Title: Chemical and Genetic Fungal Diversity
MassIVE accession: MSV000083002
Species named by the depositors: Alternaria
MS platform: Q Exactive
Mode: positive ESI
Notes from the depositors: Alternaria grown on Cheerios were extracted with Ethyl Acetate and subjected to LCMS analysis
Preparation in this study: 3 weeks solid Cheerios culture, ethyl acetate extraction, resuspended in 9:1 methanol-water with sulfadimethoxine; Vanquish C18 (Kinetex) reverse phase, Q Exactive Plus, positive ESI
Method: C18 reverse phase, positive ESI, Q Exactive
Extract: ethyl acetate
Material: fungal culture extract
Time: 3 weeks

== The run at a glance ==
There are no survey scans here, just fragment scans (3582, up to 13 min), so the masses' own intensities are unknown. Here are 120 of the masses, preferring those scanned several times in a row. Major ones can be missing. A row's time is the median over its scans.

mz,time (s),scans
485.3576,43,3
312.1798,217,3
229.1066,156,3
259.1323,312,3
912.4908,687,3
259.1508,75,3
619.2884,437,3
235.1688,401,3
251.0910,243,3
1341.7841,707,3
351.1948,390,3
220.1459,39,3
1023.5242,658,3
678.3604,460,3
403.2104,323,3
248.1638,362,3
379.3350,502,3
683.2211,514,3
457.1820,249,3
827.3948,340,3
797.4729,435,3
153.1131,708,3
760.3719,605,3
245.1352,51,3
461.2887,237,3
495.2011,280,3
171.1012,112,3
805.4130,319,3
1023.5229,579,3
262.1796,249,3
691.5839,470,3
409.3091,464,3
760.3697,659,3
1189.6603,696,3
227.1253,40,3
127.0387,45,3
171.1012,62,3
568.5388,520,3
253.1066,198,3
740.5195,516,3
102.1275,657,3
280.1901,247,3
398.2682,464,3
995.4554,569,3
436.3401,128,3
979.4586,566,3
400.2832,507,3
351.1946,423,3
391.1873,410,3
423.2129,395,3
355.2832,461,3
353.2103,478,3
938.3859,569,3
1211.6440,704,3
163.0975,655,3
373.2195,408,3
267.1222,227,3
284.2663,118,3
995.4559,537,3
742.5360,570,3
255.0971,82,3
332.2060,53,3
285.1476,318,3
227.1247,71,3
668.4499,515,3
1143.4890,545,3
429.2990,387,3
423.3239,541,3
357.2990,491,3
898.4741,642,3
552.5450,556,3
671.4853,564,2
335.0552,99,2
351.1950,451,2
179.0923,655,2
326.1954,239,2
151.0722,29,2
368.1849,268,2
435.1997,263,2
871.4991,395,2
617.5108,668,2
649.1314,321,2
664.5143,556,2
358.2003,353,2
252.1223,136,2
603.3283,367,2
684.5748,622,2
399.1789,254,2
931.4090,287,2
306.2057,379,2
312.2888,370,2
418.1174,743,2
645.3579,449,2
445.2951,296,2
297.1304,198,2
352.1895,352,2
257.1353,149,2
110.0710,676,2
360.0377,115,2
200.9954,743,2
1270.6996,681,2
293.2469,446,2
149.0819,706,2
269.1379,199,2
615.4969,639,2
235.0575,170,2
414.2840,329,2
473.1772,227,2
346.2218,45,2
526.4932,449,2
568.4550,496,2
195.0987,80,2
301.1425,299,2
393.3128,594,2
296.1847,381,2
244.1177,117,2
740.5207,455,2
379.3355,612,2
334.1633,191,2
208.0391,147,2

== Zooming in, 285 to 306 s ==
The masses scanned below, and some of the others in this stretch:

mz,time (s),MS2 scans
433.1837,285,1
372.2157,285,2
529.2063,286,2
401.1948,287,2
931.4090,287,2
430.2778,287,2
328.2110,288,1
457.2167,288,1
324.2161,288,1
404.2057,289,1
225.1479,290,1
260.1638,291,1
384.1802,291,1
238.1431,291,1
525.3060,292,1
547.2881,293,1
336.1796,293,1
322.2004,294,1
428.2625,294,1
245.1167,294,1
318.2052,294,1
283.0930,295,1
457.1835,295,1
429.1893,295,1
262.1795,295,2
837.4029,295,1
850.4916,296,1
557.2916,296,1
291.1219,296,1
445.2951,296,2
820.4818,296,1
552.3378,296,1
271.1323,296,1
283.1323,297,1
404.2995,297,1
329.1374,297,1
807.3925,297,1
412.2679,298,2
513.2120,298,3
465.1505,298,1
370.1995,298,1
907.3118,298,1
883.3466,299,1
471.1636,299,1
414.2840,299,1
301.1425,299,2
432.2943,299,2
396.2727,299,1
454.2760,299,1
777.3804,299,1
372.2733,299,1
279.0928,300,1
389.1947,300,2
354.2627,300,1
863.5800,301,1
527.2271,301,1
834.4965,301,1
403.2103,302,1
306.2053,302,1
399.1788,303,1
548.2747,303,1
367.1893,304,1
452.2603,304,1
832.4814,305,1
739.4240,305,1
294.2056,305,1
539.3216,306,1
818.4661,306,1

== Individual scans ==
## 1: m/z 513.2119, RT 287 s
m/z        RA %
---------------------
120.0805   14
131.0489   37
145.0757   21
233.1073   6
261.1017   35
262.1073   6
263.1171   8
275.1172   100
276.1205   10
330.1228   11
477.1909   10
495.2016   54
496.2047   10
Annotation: Likely formula C29H28N4O5 ([M+H]+, ion C29H29N4O5+).
Assigned peaks: m/z 120.0805 C8H10N+; m/z 131.0489 C9H7O+; m/z 145.0757 C9H9N2+; m/z 233.1073 C16H13N2+; m/z 261.1017 C17H13N2O+; m/z 263.1171 C17H15N2O+; m/z 275.1172 C18H15N2O+; m/z 330.1228 C20H16N3O2+; m/z 477.1909 C29H25N4O3+ loss of 2 H2O; m/z 495.2016 C29H27N4O4+ loss of H2O

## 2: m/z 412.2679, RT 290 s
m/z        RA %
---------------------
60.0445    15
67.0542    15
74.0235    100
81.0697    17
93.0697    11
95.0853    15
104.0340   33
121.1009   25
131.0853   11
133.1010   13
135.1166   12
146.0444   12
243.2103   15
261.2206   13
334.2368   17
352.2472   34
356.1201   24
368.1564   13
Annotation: Likely formula C22H37NO6 ([M+H]+, ion C22H38NO6+).
Assigned peaks: m/z 60.0445 C2H6NO+; m/z 67.0542 C5H7+; m/z 74.0235 C2H4NO2+; m/z 81.0697 C6H9+; m/z 93.0697 C7H9+; m/z 95.0853 C7H11+; m/z 104.0340 C3H6NO3+; m/z 121.1009 C9H13+; m/z 131.0853 C10H11+; m/z 133.1010 C10H13+; m/z 135.1166 C10H15+; m/z 146.0444 C5H8NO4+; m/z 243.2103 C18H27+; m/z 261.2206 C18H29O+; m/z 334.2368 C20H32NO3+ loss of C2H6O3; m/z 352.2472 C20H34NO4+ loss of C2H4O2

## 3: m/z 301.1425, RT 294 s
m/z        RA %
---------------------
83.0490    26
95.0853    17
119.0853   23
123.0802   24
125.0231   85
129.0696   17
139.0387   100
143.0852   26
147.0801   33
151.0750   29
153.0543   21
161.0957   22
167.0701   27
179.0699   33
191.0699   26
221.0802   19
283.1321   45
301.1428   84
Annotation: The ion is C18H21O4+.
Assigned peaks: m/z 83.0490 C5H7O+; m/z 95.0853 C7H11+; m/z 119.0853 C9H11+; m/z 123.0802 C8H11O+; m/z 125.0231 C6H5O3+; m/z 129.0696 C10H9+; m/z 139.0387 C7H7O3+; m/z 143.0852 C11H11+; m/z 147.0801 C10H11O+; m/z 151.0750 C9H11O2+; m/z 153.0543 C8H9O3+; m/z 161.0957 C11H13O+; m/z 167.0701 C9H11O3+; m/z 179.0699 C10H11O3+; m/z 191.0699 C11H11O3+; m/z 221.0802 C12H13O4+ loss of C6H8; m/z 283.1321 C18H19O3+ loss of H2O; m/z 301.1428 precursor

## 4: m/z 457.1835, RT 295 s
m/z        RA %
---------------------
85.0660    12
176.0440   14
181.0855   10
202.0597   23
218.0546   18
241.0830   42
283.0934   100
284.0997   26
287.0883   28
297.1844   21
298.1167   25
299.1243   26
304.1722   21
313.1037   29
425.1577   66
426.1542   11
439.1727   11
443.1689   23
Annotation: Formula candidates: C24H26N4NaO4+, score 0.20. Precursor loses H2O to 439.1727, CH4O to 425.1577.

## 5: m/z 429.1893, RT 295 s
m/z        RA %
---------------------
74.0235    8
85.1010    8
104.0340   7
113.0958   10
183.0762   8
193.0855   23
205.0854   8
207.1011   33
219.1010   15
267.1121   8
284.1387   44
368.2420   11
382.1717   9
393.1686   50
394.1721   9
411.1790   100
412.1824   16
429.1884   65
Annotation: Tentative composition C24H29O7+.
Assigned peaks: m/z 85.1010 C6H13+; m/z 113.0958 C7H13O+; m/z 193.0855 C11H13O3+; m/z 205.0854 C12H13O3+; m/z 207.1011 C12H15O3+; m/z 219.1010 C13H15O3+; m/z 393.1686 C24H25O5+ loss of 2 H2O; m/z 411.1790 C24H27O6+ loss of H2O; m/z 429.1884 precursor

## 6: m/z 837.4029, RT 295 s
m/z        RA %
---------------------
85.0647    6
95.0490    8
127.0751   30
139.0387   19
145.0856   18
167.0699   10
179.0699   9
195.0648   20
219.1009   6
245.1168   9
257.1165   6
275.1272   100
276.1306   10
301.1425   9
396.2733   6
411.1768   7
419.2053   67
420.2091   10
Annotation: The ion at 419.2053 would be the monomer if this is a proton-bound dimer. Fragments with one fitting formula: 145.0856 C7H13O3+, 139.0387 C7H7O3+, 127.0751 C7H11O2+, 95.0490 C6H7O+, 85.0647 C5H9O+.

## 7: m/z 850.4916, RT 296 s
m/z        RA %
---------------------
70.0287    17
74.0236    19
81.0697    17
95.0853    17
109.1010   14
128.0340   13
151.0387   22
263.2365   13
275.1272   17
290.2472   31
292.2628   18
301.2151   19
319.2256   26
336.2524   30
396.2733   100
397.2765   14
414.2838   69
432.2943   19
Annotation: Tentative composition C45H72NO14+.
Assigned peaks: m/z 81.0697 C6H9+; m/z 95.0853 C7H11+; m/z 109.1010 C8H13+; m/z 151.0387 C8H7O3+; m/z 263.2365 C18H31O+; m/z 275.1272 C16H19O4+; m/z 290.2472 C19H32NO+; m/z 292.2628 C19H34NO+; m/z 301.2151 C20H29O2+; m/z 319.2256 C20H31O3+; m/z 336.2524 C20H34NO3+; m/z 396.2733 C22H38NO5+; m/z 414.2838 C22H40NO6+; m/z 432.2943 C22H42NO7+

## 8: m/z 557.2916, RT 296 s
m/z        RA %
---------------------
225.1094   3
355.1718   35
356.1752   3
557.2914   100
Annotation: Likely formula C26H46O11 ([M+Na]+, ion C26H46NaO11+).
Structure candidates for C26H46O11 [M+Na]+, most likely first: O=C(O)CCCCCCCCC(=O)OCC(O)COCC(O)COC(=O)CCCCCCCCC(=O)O 18%; other 82%
Assigned peaks: m/z 225.1094 C10H18NaO4+; m/z 355.1718 C16H28NaO7+; m/z 557.2914 precursor

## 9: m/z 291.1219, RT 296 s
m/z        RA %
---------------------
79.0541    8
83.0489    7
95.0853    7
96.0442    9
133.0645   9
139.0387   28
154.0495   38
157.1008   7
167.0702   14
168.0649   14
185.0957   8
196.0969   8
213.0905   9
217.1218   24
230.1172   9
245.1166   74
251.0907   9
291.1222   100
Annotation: Likely formula C16H18O5 ([M+H]+, ion C16H19O5+).
Assigned peaks: m/z 79.0541 C6H7+; m/z 83.0489 C5H7O+; m/z 95.0853 C7H11+; m/z 133.0645 C9H9O+; m/z 139.0387 C7H7O3+; m/z 157.1008 C12H13+; m/z 167.0702 C9H11O3+; m/z 185.0957 C13H13O+; m/z 213.0905 C14H13O2+ loss of C2H6O3; m/z 217.1218 C14H17O2+ loss of C2H2O3; m/z 245.1166 C15H17O3+ loss of CH2O2; m/z 251.0907 C13H15O5+ loss of C3H4; m/z 291.1222 precursor

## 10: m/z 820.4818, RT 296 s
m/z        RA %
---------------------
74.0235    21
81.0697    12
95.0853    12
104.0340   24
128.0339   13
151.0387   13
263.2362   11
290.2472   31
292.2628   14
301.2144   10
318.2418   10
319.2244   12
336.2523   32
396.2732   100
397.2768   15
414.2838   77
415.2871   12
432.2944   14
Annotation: Fragments with one fitting formula: 128.0339 C5H6NO3+, 104.0340 C3H6NO3+, 95.0853 C7H11+, 81.0697 C6H9+, 74.0235 C2H4NO2+.

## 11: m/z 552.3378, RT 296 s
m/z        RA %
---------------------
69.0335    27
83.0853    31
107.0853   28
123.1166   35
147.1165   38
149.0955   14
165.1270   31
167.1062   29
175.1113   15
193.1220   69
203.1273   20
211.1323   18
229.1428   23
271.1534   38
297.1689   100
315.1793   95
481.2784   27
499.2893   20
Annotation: Comes out with scan 8, and the two masses fit one molecule, C26H46O11, as [M+Na]+ there and [M+NH4]+ here. From this scan alone: Likely formula C27H45N5O7 ([M+H]+, ion C27H46N5O7+). This scan alone may not settle the call.
Assigned peaks: m/z 69.0335 C4H5O+; m/z 83.0853 C6H11+; m/z 107.0853 C8H11+; m/z 123.1166 C9H15+; m/z 147.1165 C11H15+; m/z 149.0955 C10H13O+; m/z 165.1270 C11H17O+; m/z 167.1062 C10H15O2+; m/z 175.1113 C12H15O+; m/z 193.1220 C12H17O2+; m/z 203.1273 C10H19O4+; m/z 211.1323 C12H19O3+; m/z 229.1428 C12H21O4+; m/z 271.1534 C14H23O5+; m/z 297.1689 C16H25O5+; m/z 315.1793 C16H27O6+; m/z 481.2784 C27H37N4O4+; m/z 499.2893 C27H39N4O5+ loss of 2 H2O + NH3

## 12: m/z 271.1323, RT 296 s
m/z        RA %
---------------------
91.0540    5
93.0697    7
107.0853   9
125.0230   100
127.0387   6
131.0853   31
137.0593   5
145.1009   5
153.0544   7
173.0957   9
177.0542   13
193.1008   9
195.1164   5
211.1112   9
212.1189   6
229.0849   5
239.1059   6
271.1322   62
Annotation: The ion is C17H19O3+.
Assigned peaks: m/z 91.0540 C7H7+; m/z 93.0697 C7H9+; m/z 107.0853 C8H11+; m/z 125.0230 C6H5O3+; m/z 127.0387 C6H7O3+; m/z 131.0853 C10H11+; m/z 137.0593 C8H9O2+; m/z 145.1009 C11H13+; m/z 153.0544 C8H9O3+; m/z 173.0957 C12H13O+ loss of C5H6O2; m/z 177.0542 C10H9O3+ loss of C7H10; m/z 193.1008 C15H13+ loss of C2H6O3; m/z 195.1164 C15H15+ loss of C2H4O3; m/z 211.1112 C15H15O+ loss of C2H4O2; m/z 229.0849 C14H13O3+ loss of C3H6; m/z 239.1059 C16H15O2+ loss of CH4O; m/z 271.1322 precursor

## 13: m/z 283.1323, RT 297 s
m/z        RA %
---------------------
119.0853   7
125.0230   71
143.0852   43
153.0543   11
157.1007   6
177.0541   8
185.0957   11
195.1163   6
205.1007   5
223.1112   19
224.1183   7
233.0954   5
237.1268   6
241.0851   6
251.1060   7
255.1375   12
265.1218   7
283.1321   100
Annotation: The ion is C18H19O3+.
Assigned peaks: m/z 119.0853 C9H11+; m/z 125.0230 C6H5O3+; m/z 143.0852 C11H11+; m/z 153.0543 C8H9O3+; m/z 157.1007 C12H13+; m/z 177.0541 C10H9O3+; m/z 185.0957 C13H13O+ loss of C5H6O2; m/z 195.1163 C15H15+ loss of C3H4O3; m/z 205.1007 C16H13+ loss of C2H6O3; m/z 223.1112 C16H15O+ loss of C2H4O2; m/z 224.1183 C16H16O+•; m/z 233.0954 C17H13O+; m/z 237.1268 C17H17O+ loss of CH2O2; m/z 241.0851 C15H13O3+ loss of C3H6; m/z 251.1060 C17H15O2+ loss of CH4O; m/z 255.1375 C17H19O2+ loss of CO; m/z 265.1218 C18H17O2+ loss of H2O; m/z 283.1321 precursor

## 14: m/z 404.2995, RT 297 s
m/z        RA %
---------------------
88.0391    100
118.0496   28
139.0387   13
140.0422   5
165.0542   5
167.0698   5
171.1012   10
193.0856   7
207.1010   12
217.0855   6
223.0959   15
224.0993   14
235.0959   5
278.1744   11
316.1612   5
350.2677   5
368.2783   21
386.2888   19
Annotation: Tentative composition C21H42NO6+.
Structure candidates for C21H41NO6 [M+H]+, most likely first: Mycestericin B, CCCCCCC(O)CCCCCCC=CCC(O)C(O)C(N)(CO)C(=O)O 9%; CCCCCCC(=O)CCCCCCCCCC(O)C(O)C(N)(CO)C(=O)O 4%; other 87%
Assigned peaks: m/z 88.0391 C3H6NO2+; m/z 118.0496 C4H8NO3+; m/z 139.0387 C7H7O3+; m/z 165.0542 C9H9O3+; m/z 167.0698 C9H11O3+; m/z 171.1012 C9H15O3+; m/z 193.0856 C11H13O3+; m/z 207.1010 C12H15O3+; m/z 350.2677 C21H36NO3+ loss of 3 H2O; m/z 368.2783 C21H38NO4+ loss of 2 H2O; m/z 386.2888 C21H40NO5+ loss of H2O

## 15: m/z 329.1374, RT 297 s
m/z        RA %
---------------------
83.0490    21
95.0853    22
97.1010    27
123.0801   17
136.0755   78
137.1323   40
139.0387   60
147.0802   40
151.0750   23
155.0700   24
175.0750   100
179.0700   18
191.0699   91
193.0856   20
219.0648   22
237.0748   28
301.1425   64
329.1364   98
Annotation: The ion is C19H21O5+.
Structure candidates for C19H20O5 [M+H]+, most likely first: COc1cc(C=CC=CC2OC2C=CC=CC(C)=O)oc(=O)c1C (in silico) 9%; COc1cc(C(C)=CC2OC2C=CC=CC=CC=O)oc(=O)c1C (in silico) 4%; other 87%
Assigned peaks: m/z 83.0490 C5H7O+; m/z 95.0853 C7H11+; m/z 97.1010 C7H13+; m/z 123.0801 C8H11O+; m/z 139.0387 C7H7O3+; m/z 147.0802 C10H11O+; m/z 151.0750 C9H11O2+; m/z 155.0700 C8H11O3+; m/z 175.0750 C11H11O2+; m/z 179.0700 C10H11O3+; m/z 191.0699 C11H11O3+; m/z 193.0856 C11H13O3+; m/z 219.0648 C12H11O4+; m/z 237.0748 C12H13O5+ loss of C7H8; m/z 301.1425 C18H21O4+ loss of CO; m/z 329.1364 precursor

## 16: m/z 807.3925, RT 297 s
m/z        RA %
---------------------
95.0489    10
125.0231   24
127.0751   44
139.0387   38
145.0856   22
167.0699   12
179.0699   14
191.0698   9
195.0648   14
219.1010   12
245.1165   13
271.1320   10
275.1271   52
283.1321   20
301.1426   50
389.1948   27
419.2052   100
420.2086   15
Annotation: Fragments with one fitting formula: 145.0856 C7H13O3+, 139.0387 C7H7O3+, 127.0751 C7H11O2+, 125.0231 C6H5O3+, 95.0489 C6H7O+.

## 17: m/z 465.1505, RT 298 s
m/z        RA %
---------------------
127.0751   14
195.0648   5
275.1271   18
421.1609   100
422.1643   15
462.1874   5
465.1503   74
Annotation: Tentative composition C24H26NaO8+.
Structure candidates for C24H26O8 [M+Na]+, most likely first: berkeleyacetal C, CC1OC2OC(=O)C3(C)CC4C5(CO5)C5=CC(=O)OC(C)(C)C5=CC(=O)C4(C)C(C1=O)C23 13%; other 87%
Assigned peaks: m/z 127.0751 C7H11O2+; m/z 195.0648 C10H11O4+; m/z 275.1271 C16H19O4+; m/z 421.1609 C23H26NaO6+ loss of CO2; m/z 465.1503 precursor

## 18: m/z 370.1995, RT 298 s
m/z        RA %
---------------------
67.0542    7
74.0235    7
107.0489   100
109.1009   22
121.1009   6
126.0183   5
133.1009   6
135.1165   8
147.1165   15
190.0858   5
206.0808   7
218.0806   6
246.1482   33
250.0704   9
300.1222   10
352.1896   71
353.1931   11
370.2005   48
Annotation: The ion is C22H28NO4+. Likely class: Phenols.
Assigned peaks: m/z 67.0542 C5H7+; m/z 74.0235 C2H4NO2+; m/z 107.0489 C7H7O+; m/z 109.1009 C8H13+; m/z 121.1009 C9H13+; m/z 126.0183 C5H4NO3+; m/z 133.1009 C10H13+; m/z 135.1165 C10H15+; m/z 147.1165 C11H15+; m/z 190.0858 C11H12NO2+; m/z 206.0808 C11H12NO3+; m/z 218.0806 C12H12NO3+; m/z 246.1482 C15H20NO2+; m/z 300.1222 C17H18NO4+ loss of C5H10; m/z 352.1896 C22H26NO3+ loss of H2O; m/z 370.2005 precursor

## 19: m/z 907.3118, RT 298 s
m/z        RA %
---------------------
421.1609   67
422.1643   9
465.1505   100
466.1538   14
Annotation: Tentative composition C48H52NaO16+.
Assigned peaks: m/z 421.1609 C23H26NaO6+; m/z 465.1505 C24H26NaO8+

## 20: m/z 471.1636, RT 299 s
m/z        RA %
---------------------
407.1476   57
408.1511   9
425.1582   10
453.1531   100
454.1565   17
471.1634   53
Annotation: Likely formula C25H26O9 ([M+H]+, ion C25H27O9+).
Assigned peaks: m/z 407.1476 C24H23O6+ loss of CH2O2 + H2O; m/z 425.1582 C24H25O7+ loss of CH2O2; m/z 453.1531 C25H25O8+ loss of H2O; m/z 471.1634 precursor

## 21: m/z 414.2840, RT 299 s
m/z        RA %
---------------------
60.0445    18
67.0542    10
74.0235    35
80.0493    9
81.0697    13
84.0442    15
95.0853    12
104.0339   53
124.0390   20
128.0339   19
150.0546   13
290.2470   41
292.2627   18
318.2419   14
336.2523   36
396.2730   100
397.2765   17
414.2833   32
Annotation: The ion is C22H40NO6+.
Assigned peaks: m/z 60.0445 C2H6NO+; m/z 67.0542 C5H7+; m/z 74.0235 C2H4NO2+; m/z 80.0493 C5H6N+; m/z 81.0697 C6H9+; m/z 84.0442 C4H6NO+; m/z 95.0853 C7H11+; m/z 104.0339 C3H6NO3+; m/z 124.0390 C6H6NO2+; m/z 128.0339 C5H6NO3+; m/z 150.0546 C8H8NO2+; m/z 290.2470 C19H32NO+; m/z 292.2627 C19H34NO+; m/z 318.2419 C20H32NO2+; m/z 336.2523 C20H34NO3+ loss of C2H6O3; m/z 396.2730 C22H38NO5+ loss of H2O; m/z 414.2833 precursor

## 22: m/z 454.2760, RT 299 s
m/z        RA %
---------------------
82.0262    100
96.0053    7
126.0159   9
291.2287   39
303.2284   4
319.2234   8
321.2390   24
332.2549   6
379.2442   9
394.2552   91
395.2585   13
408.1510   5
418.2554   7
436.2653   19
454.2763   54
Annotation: Tentatively Sphingofungin C, CCCCCCC(O)CCCCCCC=CC(OC(C)=O)C(O)C(O)C(N)C(=O)O or a related isomer (C22H41NO7, [M+Na]+). Likely class: Fatty Acyls.
Structure candidates for C22H41NO7 [M+Na]+, most likely first: Sphingofungin C, CCCCCCC(O)CCCCCCC=CC(OC(C)=O)C(O)C(O)C(N)C(=O)O 39%; 4-acetyloxy-2-amino-3,5,14-trihydroxyicos-6-enoic acid, CCCCCCC(O)CCCCCCC=CC(O)C(OC(C)=O)C(O)C(N)C(=O)O 6%; other 55%
Assigned peaks: m/z 82.0262 C2H5NNaO+; m/z 96.0053 C2H3NNaO2+; m/z 126.0159 C3H5NNaO3+; m/z 291.2287 C17H32NaO2+; m/z 303.2284 C18H32NaO2+; m/z 319.2234 C18H32NaO3+; m/z 321.2390 C18H34NaO3+; m/z 332.2549 C19H35NNaO2+; m/z 379.2442 C20H36NaO5+ loss of C2H5NO2; m/z 394.2552 C20H37NNaO5+ loss of C2H4O2; m/z 436.2653 C22H39NNaO6+ loss of H2O; m/z 454.2763 precursor

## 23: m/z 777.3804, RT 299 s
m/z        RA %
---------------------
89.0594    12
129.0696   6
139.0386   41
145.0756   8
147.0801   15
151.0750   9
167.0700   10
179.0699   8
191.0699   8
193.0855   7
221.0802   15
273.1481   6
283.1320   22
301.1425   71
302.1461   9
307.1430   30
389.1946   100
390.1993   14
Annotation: The ion at 389.1946 would be the monomer if this is a proton-bound dimer. Fragments with one fitting formula: 145.0756 C9H9N2+, 139.0386 C7H7O3+, 129.0696 C10H9+, 89.0594 C4H9O2+.

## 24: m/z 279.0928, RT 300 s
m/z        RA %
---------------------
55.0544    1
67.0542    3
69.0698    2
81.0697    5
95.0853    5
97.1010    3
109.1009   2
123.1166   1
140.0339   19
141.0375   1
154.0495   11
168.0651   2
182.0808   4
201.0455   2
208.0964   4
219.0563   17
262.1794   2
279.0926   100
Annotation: Tentative composition C18H16OP+. This scan alone may not settle the call.

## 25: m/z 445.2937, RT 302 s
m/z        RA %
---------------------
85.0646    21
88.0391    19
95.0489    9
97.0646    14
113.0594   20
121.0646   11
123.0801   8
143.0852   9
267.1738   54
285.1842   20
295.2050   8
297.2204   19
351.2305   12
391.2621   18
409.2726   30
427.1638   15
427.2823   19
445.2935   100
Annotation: Likely formula C27H40O5 ([M+H]+, ion C27H41O5+).
Assigned peaks: m/z 85.0646 C5H9O+; m/z 95.0489 C6H7O+; m/z 97.0646 C6H9O+; m/z 113.0594 C6H9O2+; m/z 121.0646 C8H9O+; m/z 123.0801 C8H11O+; m/z 143.0852 C11H11+; m/z 267.1738 C19H23O+; m/z 285.1842 C19H25O2+; m/z 295.2050 C21H27O+; m/z 297.2204 C21H29O+; m/z 351.2305 C24H31O2+; m/z 391.2621 C27H35O2+ loss of 3 H2O; m/z 409.2726 C27H37O3+ loss of 2 H2O; m/z 427.2823 C27H39O4+ loss of H2O; m/z 445.2935 precursor

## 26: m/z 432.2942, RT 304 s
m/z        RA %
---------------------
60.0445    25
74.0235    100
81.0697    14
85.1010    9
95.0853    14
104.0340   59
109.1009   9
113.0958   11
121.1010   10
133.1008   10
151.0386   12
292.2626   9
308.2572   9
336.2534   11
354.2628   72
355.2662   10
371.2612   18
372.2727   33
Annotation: Elutes with scan 22, and the two masses fit one molecule, C22H41NO7, as [M+Na]+ there and [M+H]+ here. So this ion is probably C22H42NO7+.
Structure candidates for C22H41NO7 [M+H]+, most likely first: Sphingofungin C, CCCCCCC(O)CCCCCCC=CC(OC(C)=O)C(O)C(O)C(N)C(=O)O 21%; 4-acetyloxy-2-amino-3,5,14-trihydroxyicos-6-enoic acid, CCCCCCC(O)CCCCCCC=CC(O)C(OC(C)=O)C(O)C(N)C(=O)O 4%; other 75%
Assigned peaks: m/z 60.0445 C2H6NO+; m/z 74.0235 C2H4NO2+; m/z 81.0697 C6H9+; m/z 85.1010 C6H13+; m/z 95.0853 C7H11+; m/z 104.0340 C3H6NO3+; m/z 109.1009 C8H13+; m/z 113.0958 C7H13O+; m/z 121.1010 C9H13+; m/z 133.1008 C10H13+; m/z 151.0386 C8H7O3+; m/z 292.2626 C19H34NO+; m/z 308.2572 C19H34NO2+; m/z 336.2534 C20H34NO3+; m/z 354.2628 C20H36NO4+ loss of C2H6O3; m/z 372.2727 C20H38NO5+ loss of C2H4O2

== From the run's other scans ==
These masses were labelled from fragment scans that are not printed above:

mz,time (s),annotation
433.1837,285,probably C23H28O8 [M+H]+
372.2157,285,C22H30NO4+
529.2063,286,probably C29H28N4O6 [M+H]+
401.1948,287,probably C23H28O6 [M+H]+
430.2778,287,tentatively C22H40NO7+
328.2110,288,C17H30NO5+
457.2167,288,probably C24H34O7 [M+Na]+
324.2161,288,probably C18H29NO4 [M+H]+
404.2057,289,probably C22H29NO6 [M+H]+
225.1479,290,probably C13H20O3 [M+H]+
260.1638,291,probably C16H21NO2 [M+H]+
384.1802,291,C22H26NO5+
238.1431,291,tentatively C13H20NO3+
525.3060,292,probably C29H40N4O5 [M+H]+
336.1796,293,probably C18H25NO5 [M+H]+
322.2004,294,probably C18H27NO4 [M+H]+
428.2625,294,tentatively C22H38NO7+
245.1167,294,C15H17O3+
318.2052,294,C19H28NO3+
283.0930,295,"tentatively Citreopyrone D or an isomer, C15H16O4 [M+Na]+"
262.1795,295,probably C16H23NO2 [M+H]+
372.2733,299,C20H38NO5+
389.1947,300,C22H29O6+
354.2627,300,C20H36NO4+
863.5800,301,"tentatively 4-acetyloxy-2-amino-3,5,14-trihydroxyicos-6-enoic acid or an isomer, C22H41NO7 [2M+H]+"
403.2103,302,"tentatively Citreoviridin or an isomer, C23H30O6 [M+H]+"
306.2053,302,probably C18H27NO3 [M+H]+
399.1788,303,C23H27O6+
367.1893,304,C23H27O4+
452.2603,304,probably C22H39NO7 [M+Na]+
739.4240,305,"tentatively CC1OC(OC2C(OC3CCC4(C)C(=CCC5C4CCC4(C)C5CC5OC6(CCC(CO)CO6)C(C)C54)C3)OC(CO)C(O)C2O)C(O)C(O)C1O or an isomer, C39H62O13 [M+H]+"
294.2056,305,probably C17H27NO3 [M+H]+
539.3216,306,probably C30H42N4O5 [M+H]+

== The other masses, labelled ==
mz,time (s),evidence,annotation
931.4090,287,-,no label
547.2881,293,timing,probably [M+Na]+ of the molecule that gives 525.3060 (C29H40N4O5)
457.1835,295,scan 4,no label
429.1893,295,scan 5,tentatively C24H29O7+
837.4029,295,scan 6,no label
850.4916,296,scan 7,tentatively C45H72NO14+
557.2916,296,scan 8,probably C26H46O11 [M+Na]+
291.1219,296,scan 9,probably C16H18O5 [M+H]+
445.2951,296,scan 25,probably C27H40O5 [M+H]+
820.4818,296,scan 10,no label
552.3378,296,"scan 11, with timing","probably C27H45N5O7 [M+H]+, though it may just be [M+NH4]+ of the molecule that gives 557.2916 (C26H46O11)"
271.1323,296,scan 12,C17H19O3+
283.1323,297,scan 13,C18H19O3+
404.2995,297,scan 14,tentatively C21H42NO6+
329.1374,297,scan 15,C19H21O5+
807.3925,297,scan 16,no label
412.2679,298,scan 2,probably C22H37NO6 [M+H]+
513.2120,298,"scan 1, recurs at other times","probably C29H28N4O5 [M+H]+ (perhaps background, or a peak's tail)"
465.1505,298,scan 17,tentatively C24H26NaO8+
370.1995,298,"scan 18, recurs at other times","C22H28NO4+ (perhaps background, or a peak's tail)"
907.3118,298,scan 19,tentatively C48H52NaO16+
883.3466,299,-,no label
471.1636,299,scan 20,probably C25H26O9 [M+H]+
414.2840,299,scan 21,C22H40NO6+
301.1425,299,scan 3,C18H21O4+
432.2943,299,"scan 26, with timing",probably [M+H]+ of the molecule that gives 454.2760 (tentatively Sphingofungin C or an isomer)
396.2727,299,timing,probably [M+H-2H2O]+ of the molecule that gives 863.5800 (C22H41NO7)
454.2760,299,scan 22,"tentatively Sphingofungin C or an isomer, C22H41NO7 [M+Na]+"
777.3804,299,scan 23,no label
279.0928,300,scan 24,tentatively C18H16OP+
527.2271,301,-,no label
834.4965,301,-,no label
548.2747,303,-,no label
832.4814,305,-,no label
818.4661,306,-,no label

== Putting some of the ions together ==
- At 292 s, 2 masses probably come from one molecule, C29H40N4O5: 525.3060 [M+H]+ and 547.2881 [M+Na]+.
- At 299 s, 2 masses probably come from one molecule, tentatively Sphingofungin C or an isomer (C22H41NO7): 454.2760 [M+Na]+ and 432.2943 [M+H]+.
- At 301 s, 2 masses probably come from one molecule, tentatively 4-acetyloxy-2-amino-3,5,14-trihydroxyicos-6-enoic acid or an isomer (C22H41NO7): 863.5800 [2M+H]+ and 396.2727 [M+H-2H2O]+.